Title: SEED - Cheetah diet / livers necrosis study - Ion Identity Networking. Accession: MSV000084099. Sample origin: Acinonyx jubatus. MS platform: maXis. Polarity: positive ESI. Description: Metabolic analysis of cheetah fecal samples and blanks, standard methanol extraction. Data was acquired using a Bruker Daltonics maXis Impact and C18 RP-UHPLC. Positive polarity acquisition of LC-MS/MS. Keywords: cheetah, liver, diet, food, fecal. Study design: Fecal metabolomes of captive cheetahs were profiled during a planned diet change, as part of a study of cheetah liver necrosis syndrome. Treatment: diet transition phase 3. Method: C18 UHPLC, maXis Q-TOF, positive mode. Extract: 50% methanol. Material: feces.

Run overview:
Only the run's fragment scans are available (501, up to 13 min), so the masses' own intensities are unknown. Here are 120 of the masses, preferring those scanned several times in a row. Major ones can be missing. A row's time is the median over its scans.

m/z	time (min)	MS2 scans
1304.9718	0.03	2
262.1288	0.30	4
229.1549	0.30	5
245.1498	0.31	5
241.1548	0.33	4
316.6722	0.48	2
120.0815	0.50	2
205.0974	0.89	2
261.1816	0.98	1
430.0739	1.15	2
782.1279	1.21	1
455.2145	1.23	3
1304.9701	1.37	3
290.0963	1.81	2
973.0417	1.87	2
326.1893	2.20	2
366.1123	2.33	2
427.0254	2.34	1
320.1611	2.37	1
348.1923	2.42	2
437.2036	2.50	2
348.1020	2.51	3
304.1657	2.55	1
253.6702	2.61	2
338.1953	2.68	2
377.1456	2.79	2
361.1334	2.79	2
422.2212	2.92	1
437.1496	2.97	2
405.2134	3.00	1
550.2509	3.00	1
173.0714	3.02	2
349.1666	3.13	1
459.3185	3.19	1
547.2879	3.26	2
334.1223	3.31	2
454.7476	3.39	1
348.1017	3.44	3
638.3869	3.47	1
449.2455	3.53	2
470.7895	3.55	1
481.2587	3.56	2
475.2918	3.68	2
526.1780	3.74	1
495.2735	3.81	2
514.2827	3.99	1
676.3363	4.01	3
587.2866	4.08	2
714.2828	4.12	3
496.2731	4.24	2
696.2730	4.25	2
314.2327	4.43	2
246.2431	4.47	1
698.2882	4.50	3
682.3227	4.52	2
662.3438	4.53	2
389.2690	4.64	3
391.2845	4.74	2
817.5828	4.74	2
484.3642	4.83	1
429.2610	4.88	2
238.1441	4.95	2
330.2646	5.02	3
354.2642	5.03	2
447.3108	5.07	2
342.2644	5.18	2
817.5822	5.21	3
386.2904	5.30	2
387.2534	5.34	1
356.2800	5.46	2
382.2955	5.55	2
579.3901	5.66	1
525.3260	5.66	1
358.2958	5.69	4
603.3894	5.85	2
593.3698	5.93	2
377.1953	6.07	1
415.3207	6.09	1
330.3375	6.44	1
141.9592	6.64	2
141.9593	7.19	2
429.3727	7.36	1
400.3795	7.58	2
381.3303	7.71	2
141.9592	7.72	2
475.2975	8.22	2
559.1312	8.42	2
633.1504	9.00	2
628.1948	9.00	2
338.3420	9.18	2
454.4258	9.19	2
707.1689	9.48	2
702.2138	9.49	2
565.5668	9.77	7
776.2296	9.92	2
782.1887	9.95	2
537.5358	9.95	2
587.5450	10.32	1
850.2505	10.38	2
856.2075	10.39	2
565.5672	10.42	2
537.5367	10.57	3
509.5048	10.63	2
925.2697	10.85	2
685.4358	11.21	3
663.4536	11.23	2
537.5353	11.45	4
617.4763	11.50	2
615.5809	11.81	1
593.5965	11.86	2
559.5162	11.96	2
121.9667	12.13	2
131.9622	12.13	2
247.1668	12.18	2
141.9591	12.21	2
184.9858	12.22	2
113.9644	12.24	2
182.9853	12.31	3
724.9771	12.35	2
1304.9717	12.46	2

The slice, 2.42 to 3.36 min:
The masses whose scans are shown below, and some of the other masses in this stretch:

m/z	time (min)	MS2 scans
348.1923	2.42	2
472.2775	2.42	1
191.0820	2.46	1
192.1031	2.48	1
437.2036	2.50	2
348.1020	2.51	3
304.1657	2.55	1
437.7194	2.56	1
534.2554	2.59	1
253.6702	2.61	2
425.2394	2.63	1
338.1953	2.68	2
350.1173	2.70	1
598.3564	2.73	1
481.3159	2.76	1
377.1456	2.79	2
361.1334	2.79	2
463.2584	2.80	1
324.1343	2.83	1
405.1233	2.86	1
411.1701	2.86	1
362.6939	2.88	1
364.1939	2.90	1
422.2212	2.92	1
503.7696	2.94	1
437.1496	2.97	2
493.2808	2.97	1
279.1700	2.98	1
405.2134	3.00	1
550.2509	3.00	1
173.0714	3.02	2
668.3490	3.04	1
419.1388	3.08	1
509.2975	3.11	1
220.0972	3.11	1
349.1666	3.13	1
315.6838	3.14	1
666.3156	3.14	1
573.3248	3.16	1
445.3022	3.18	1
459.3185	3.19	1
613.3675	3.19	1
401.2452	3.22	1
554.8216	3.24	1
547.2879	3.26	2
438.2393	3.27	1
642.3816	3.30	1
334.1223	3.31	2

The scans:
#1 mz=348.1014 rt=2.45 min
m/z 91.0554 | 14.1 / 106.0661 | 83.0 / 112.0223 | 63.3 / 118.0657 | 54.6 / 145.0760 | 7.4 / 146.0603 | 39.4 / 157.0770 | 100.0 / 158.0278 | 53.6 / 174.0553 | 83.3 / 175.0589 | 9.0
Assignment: Tentative composition C16H18N3O4S+. This ion alone may not settle the call. (p = 0.70)

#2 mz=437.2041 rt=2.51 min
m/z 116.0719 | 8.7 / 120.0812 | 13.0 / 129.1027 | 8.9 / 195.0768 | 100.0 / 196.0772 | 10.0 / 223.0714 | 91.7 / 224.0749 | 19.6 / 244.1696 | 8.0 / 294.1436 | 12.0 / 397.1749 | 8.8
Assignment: Tentative composition C20H29N4O7+. (p = 0.58)

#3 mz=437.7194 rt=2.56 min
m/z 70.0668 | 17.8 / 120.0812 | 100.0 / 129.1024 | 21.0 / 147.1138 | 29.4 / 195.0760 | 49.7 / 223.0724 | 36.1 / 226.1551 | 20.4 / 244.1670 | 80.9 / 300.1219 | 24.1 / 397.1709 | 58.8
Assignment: Low-mass fragments fit 147.1138 C6H15N2O2+, 129.1024 C6H13N2O+, 120.0812 C8H10N+. Possible markers: 120.0812 (phenylalanine immonium).

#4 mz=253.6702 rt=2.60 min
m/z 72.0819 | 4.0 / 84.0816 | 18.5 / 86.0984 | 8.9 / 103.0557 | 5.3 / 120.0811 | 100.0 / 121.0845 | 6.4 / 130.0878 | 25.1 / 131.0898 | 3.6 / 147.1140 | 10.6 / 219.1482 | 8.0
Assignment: Unknown.

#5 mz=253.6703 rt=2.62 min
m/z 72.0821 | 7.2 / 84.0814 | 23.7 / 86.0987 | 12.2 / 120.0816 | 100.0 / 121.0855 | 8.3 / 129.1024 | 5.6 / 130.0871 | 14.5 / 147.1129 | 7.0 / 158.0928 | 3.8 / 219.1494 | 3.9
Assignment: Unassigned.

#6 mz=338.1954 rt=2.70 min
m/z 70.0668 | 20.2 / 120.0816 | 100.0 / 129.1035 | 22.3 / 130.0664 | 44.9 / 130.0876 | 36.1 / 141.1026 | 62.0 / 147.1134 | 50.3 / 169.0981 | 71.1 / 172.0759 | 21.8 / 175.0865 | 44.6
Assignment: Low-mass fragments fit 147.1134 C6H15N2O2+, 141.1026 C7H13N2O+, 120.0816 C8H10N+. Possible markers: 120.0816 (phenylalanine immonium).

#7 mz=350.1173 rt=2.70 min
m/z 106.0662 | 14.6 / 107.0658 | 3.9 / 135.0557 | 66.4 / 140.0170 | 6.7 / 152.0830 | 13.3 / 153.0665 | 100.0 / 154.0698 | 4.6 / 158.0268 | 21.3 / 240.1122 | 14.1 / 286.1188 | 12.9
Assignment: Low-mass fragments fit 153.0665 C7H9N2O2+. Ranked ion formulas (unconfirmed): C16H20N3O4S+, score 0.50.

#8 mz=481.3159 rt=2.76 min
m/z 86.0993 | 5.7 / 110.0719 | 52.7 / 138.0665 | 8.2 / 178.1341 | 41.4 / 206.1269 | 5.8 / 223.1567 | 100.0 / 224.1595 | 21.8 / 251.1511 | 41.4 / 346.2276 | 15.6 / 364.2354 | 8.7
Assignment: C23H41N6O5+; most likely C23H40N6O5 as [M+H]+. No structure assigned. (p = 0.98). Likely class: Polypeptides.
Possible structures for C23H40N6O5 [M+H]+ (probability): 0.06 CC(C)CC(NC(=O)C(N)Cc1cnc[nH]1)C(=O)NC(CC(C)C)C(=O)NC(C(=O)O)C(C)C (in silico) | 0.04 CCC(C)C(NC(=O)C(N)Cc1cnc[nH]1)C(=O)NC(CC(C)C)C(=O)NC(C(=O)O)C(C)C (in silico) | 0.90 not listed

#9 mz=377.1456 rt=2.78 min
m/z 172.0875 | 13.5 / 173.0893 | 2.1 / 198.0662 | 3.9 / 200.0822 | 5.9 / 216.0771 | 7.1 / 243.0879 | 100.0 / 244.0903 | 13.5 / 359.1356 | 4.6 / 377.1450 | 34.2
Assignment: Fragment formulas: 200.0822 C11H10N3O+, 172.0875 C10H10N3+. Riboflavin, C17H20N4O6, [M+H]+, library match (level 2). SMILES Cc1cc2nc3c(=O)[nH]c(=O)nc-3n(CC(O)C(O)C(O)CO)c2cc1C No standard was run, so an isomer is possible. Belongs to Organoheterocyclic compounds > Pteridines and derivatives.

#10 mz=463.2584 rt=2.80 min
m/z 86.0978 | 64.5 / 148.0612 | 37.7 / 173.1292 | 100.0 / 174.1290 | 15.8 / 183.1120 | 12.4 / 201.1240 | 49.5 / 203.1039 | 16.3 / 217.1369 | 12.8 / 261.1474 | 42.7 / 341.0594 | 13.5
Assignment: Tentative composition C20H39N4O6S+. (p = 0.52)

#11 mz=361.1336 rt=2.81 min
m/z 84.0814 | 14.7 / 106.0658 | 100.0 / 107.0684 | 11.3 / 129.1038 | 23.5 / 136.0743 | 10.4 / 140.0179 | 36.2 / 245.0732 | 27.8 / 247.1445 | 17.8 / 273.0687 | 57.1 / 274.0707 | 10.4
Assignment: Low-mass fragments fit 106.0658 C7H8N+, 84.0814 C5H10N+.

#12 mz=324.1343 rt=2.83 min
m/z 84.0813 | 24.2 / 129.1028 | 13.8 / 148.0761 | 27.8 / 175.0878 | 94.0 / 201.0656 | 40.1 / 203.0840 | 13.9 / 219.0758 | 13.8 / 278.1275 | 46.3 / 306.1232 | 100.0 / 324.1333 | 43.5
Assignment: C18H18N3O3+; most likely C18H17N3O3 as [M+H]+. No structure assigned.

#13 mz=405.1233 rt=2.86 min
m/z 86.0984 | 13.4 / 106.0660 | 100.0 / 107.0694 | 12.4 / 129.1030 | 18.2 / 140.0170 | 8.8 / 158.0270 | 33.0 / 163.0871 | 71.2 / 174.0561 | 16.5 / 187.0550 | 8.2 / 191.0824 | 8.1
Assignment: Assigned product ions: 163.0871 C9H11N2O+, 158.0270 C6H8NO2S+, 106.0660 C7H8N+. C18H21N4O5S+; most likely C18H20N4O5S as [M+H]+. No structure assigned. (p = 0.97).
Possible structures for C18H20N4O5S [M+H]+ (probability): 0.16 CC1=C(C(=O)O)N2C(=O)C(NC(=O)C(NC(=O)CN)c3ccccc3)C2SC1 (in silico) | 0.04 CC1=C(C(=O)NCC(=O)O)N2C(=O)C(NC(=O)C(N)c3ccccc3)C2SC1 (in silico) | 0.80 not listed

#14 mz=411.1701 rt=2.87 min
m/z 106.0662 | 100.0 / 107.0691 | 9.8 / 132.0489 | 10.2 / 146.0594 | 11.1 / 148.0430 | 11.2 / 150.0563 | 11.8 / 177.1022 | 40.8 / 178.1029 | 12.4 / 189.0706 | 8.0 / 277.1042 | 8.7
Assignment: [M+H]+ of C18H26N4O5S; a weak lead is Phe-Asn-Met, CSCCC(NC(=O)C(CC(N)=O)NC(=O)C(N)Cc1ccccc1)C(=O)O or something close to it. This scan alone may not settle the call. (p = 0.59)

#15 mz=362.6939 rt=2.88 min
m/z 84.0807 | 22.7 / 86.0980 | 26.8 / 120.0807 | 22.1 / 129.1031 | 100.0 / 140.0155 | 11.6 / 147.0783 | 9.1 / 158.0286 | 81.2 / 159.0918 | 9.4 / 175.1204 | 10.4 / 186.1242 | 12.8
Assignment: Low-mass fragments fit 159.0918 C10H11N2+, 129.1031 C6H13N2O+, 120.0807 C8H10N+, 84.0807 C5H10N+. Possible markers: 120.0807 (phenylalanine immonium), 84.0807 (lysine or pipecolate immonium).

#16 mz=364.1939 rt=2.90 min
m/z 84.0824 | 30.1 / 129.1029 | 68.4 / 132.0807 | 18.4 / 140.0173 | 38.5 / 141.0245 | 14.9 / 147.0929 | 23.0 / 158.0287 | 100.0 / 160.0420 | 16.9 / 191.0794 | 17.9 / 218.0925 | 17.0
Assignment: Low-mass fragments fit 132.0807 C9H10N+, 129.1029 C6H13N2O+.

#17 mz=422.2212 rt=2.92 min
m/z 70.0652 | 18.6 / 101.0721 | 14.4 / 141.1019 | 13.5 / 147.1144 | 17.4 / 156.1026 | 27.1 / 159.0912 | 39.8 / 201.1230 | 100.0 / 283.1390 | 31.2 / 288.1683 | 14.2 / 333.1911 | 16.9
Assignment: Low-mass fragments fit 156.1026 C8H14NO2+, 70.0652 C4H8N+. Possible markers: 70.0652 (proline immonium).

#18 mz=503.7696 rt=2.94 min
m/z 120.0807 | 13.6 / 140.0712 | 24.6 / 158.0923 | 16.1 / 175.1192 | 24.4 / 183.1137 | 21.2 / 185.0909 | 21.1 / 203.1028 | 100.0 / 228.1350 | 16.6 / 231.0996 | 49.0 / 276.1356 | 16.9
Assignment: Low-mass fragments fit 140.0712 C7H10NO2+, 120.0807 C8H10N+.

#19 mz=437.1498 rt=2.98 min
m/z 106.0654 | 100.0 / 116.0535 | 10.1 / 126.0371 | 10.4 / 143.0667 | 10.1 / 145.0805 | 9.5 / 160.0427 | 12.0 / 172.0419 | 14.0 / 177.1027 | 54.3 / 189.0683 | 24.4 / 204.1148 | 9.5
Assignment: Low-mass fragments fit 106.0654 C7H8N+.

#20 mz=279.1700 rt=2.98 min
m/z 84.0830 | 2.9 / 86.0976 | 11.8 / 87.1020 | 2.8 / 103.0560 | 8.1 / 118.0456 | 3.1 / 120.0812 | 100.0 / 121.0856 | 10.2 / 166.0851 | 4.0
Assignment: [M+H]+ of C15H22N2O3; a weak lead is 2-[[(2S)-2-amino-3-phenylpropanoyl]amino]hexanoic acid, CCCCC(NC(=O)C(N)Cc1ccccc1)C(=O)O or something close to it. (p = 0.52) Likely class: Carboxylic acids and derivatives. This scan alone may not settle the call.

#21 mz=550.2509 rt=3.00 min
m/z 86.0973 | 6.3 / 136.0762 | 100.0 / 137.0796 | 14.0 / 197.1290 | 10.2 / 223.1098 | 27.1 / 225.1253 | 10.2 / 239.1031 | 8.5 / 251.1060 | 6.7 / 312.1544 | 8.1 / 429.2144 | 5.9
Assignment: C25H36N5O9+; most likely C25H35N5O9 as [M+H]+. No structure assigned. (p = 0.96). Likely class: Polypeptides.
Possible structures for C25H35N5O9 [M+H]+ (probability): 0.12 CC(C)CC(NC(=O)C1CCC(=O)N1)C(=O)NC(CO)C(=O)NC(Cc1ccc(O)cc1)C(=O)NCC(=O)O (in silico) | 0.04 CCC(C)C(NC(=O)C1CCC(=O)N1)C(=O)NC(CO)C(=O)NC(Cc1ccc(O)cc1)C(=O)NCC(=O)O (in silico) | 0.84 not listed

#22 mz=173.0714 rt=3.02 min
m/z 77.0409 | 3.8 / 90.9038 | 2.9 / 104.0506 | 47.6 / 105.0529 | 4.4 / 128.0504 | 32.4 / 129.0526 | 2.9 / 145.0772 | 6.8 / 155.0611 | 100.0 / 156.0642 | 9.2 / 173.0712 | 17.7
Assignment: Fragment formulas: 155.0611 C10H7N2+, 128.0504 C9H6N+, 104.0506 C7H6N+. C10H9N2O+; most likely C10H8N2O as [M+H]+. No structure assigned. (p = 0.99)

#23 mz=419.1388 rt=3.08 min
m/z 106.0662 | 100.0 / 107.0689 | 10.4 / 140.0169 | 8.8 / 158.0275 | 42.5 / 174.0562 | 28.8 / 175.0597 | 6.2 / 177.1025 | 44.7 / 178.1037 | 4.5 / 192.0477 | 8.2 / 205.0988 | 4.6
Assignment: C19H23N4O5S+; most likely C19H22N4O5S as [M+H]+. No structure assigned. (p = 0.99).
Possible structures for C19H22N4O5S [M+H]+ (probability): 0.19 CC1=C(C(=O)O)N2C(=O)C(NC(=O)C(NC(=O)C(C)N)c3ccccc3)C2SC1 (in silico) | 0.81 not listed

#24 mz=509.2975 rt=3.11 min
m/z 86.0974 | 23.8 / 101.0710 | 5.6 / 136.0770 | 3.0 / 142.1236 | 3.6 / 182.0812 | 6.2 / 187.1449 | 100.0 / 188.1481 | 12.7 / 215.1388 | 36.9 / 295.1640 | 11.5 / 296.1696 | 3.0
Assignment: C25H41N4O7+; most likely C25H40N4O7 as [M+H]+. No structure assigned. (p = 0.99). Likely class: Polypeptides.
Possible structures for C25H40N4O7 [M+H]+ (probability): 0.07 CCC(C)C(NC(=O)C(N)C(C)O)C(=O)NC(CC(C)C)C(=O)NC(Cc1ccc(O)cc1)C(=O)O (in silico) | 0.04 CC(C)CC(NC(=O)C(CC(C)C)NC(=O)C(N)C(C)O)C(=O)NC(Cc1ccc(O)cc1)C(=O)O (in silico) | 0.89 not listed

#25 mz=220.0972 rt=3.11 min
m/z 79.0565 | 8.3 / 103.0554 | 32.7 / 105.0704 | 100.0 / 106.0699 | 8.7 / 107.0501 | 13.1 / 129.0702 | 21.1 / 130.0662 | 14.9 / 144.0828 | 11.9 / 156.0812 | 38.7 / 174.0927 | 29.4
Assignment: Fragments: 156.0812 C11H10N+, 105.0704 C8H9+. Composition C12H14NO3+; not identified further. (p = 0.99) Likely class: Carboxylic acids and derivatives.

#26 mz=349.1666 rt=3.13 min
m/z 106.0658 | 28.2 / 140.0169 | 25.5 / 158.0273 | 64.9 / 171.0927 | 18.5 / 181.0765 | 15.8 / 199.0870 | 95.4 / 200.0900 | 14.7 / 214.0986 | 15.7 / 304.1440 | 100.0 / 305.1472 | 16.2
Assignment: Low-mass fragments fit 171.0927 C11H11N2+, 106.0658 C7H8N+.

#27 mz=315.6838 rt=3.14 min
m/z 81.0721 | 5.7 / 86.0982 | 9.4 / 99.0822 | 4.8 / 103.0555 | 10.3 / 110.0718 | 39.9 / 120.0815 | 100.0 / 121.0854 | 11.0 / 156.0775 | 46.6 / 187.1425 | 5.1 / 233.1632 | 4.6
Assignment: Low-mass fragments fit 110.0718 C5H8N3+. Possible markers: 110.0718 (histidine immonium).

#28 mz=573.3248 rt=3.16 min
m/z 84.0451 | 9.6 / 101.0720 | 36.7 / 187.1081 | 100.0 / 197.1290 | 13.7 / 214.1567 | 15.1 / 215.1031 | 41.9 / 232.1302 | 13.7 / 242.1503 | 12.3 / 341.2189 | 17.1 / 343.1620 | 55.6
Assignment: Fragments: 343.1620 C14H23N4O6+, 215.1031 C9H15N2O4+, 214.1567 C10H20N3O2+, 197.1290 C10H17N2O2+, 187.1081 C8H15N2O3+, 101.0720 C4H9N2O+. C25H45N6O9+; most likely C25H44N6O9 as [M+H]+. No structure assigned. (p = 0.92). Likely class: Carboxylic acids and derivatives.
Possible structures for C25H44N6O9 [M+H]+ (probability): 0.07 CC(C)CC(NC(=O)C(CCC(N)=O)NC(=O)C(NC(=O)C(N)CC(=O)O)C(C)C)C(=O)NC(C(=O)O)C(C)C (in silico) | 0.04 CCC(C)C(NC(=O)C(CCC(N)=O)NC(=O)C(NC(=O)C(N)CC(=O)O)C(C)C)C(=O)NC(C(=O)O)C(C)C (in silico) | 0.89 not listed

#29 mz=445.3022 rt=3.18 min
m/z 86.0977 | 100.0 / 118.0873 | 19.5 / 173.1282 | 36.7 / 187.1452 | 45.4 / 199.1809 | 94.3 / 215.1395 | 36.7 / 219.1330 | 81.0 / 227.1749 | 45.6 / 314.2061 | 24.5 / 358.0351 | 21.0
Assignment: C21H41N4O6+; most likely C21H40N4O6 as [M+H]+. No structure assigned. This scan alone may not settle the call. (p = 0.91)

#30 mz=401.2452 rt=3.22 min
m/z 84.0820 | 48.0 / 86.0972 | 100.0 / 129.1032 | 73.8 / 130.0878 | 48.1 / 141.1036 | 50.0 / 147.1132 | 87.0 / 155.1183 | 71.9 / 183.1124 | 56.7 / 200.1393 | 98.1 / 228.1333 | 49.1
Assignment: Low-mass fragments fit 155.1183 C8H15N2O+, 147.1132 C6H15N2O2+, 129.1032 C6H13N2O+, 86.0972 C5H12N+.

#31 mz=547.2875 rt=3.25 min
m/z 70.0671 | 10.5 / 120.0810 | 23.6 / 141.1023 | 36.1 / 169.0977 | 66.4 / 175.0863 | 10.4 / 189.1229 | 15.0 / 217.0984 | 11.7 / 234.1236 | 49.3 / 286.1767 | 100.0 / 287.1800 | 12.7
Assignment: C26H39N6O7+; most likely C26H38N6O7 as [M+H]+. No structure assigned. (p = 0.99). Likely class: Polypeptides.
Possible structures for C26H38N6O7 [M+H]+ (probability): 0.23 CC(NC(=O)C1CCCN1C(=O)C(Cc1ccccc1)NC(=O)C(N)CC(N)=O)C(=O)NC(C(=O)O)C(C)C (in silico) | 0.77 not listed

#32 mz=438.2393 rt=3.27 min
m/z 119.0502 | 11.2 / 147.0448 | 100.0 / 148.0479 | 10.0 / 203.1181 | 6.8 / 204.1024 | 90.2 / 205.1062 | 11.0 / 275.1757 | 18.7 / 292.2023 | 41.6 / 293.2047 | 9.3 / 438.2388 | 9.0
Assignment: Peaks explained: 292.2023 C16H26N3O2+, 204.1024 C12H14NO2+, 147.0448 C9H7O2+. Dicoumaroyl Spermidine, C25H31N3O4, [M+H]+, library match (level 2). SMILES O=C(C=Cc1ccc(O)cc1)NCCCCNCCCNC(=O)C=Cc1ccc(O)cc1. (Benzene and substituted derivatives)

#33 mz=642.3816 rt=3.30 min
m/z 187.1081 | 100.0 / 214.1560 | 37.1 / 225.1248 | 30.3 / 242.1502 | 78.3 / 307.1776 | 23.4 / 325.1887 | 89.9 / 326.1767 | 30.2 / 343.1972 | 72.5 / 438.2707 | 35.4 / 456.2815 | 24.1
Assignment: C29H52N7O9+; most likely C29H51N7O9 as [M+H]+. No structure assigned. (p = 0.95)

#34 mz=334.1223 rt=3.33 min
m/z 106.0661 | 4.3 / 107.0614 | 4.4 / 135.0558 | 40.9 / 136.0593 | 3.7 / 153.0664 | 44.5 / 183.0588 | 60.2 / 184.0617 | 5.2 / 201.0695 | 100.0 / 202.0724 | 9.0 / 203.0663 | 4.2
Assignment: Assigned product ions: 201.0695 C8H13N2O2S+, 183.0588 C8H11N2OS+. C16H20N3O3S+; most likely C16H19N3O3S as [M+H]+. No structure assigned. (p = 0.91). Likely class: Carboxylic acids and derivatives.
Possible structures for C16H19N3O3S [M+H]+ (probability): 0.15 CSCCCc1ncc(C(=O)NC(C(=O)O)c2ccccc2)[nH]1 (in silico) | 0.85 not listed

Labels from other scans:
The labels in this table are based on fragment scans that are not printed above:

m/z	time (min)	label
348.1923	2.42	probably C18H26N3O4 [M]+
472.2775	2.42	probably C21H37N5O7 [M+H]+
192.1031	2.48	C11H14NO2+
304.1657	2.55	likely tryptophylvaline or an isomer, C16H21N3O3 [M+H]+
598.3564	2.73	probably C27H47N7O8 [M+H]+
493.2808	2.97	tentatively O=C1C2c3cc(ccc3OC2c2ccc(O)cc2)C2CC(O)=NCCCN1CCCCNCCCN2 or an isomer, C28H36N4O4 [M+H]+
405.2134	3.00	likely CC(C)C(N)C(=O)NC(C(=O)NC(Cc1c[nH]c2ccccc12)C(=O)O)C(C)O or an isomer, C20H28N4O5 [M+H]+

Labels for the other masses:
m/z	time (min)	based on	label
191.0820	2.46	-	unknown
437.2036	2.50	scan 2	tentatively C20H29N4O7+
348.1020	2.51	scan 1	tentatively C16H18N3O4S+
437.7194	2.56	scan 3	unknown
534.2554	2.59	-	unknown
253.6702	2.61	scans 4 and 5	unknown
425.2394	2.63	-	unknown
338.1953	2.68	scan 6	unknown
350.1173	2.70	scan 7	unknown
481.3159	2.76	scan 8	probably C23H40N6O5 [M+H]+
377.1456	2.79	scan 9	putatively Riboflavin, C17H20N4O6 [M+H]+
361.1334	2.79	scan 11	unknown
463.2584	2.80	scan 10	tentatively C20H39N4O6S+
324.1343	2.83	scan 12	probably C18H17N3O3 [M+H]+
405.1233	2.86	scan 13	probably C18H20N4O5S [M+H]+
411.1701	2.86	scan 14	tentatively Phe-Asn-Met or an isomer, C18H26N4O5S [M+H]+
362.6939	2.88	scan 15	unknown
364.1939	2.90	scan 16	unknown
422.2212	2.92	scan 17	unknown
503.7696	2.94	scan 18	unknown
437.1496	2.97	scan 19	unknown
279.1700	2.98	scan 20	tentatively 2-[[(2S)-2-amino-3-phenylpropanoyl]amino]hexanoic acid or an isomer, C15H22N2O3 [M+H]+
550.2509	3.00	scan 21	probably C25H35N5O9 [M+H]+
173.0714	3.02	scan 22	probably C10H8N2O [M+H]+
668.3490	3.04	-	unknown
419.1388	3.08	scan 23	probably C19H22N4O5S [M+H]+
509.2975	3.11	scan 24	probably C25H40N4O7 [M+H]+
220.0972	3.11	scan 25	C12H14NO3+
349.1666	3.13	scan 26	unknown
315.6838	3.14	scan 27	unknown
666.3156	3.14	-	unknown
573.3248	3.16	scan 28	probably C25H44N6O9 [M+H]+
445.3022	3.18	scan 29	probably C21H40N4O6 [M+H]+
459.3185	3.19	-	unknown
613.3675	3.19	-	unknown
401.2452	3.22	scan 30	unknown
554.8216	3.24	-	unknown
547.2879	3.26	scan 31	probably C26H38N6O7 [M+H]+
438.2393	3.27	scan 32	putatively Dicoumaroyl Spermidine, C25H31N3O4 [M+H]+
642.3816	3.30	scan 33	probably C29H51N7O9 [M+H]+
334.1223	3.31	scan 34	probably C16H19N3O3S [M+H]+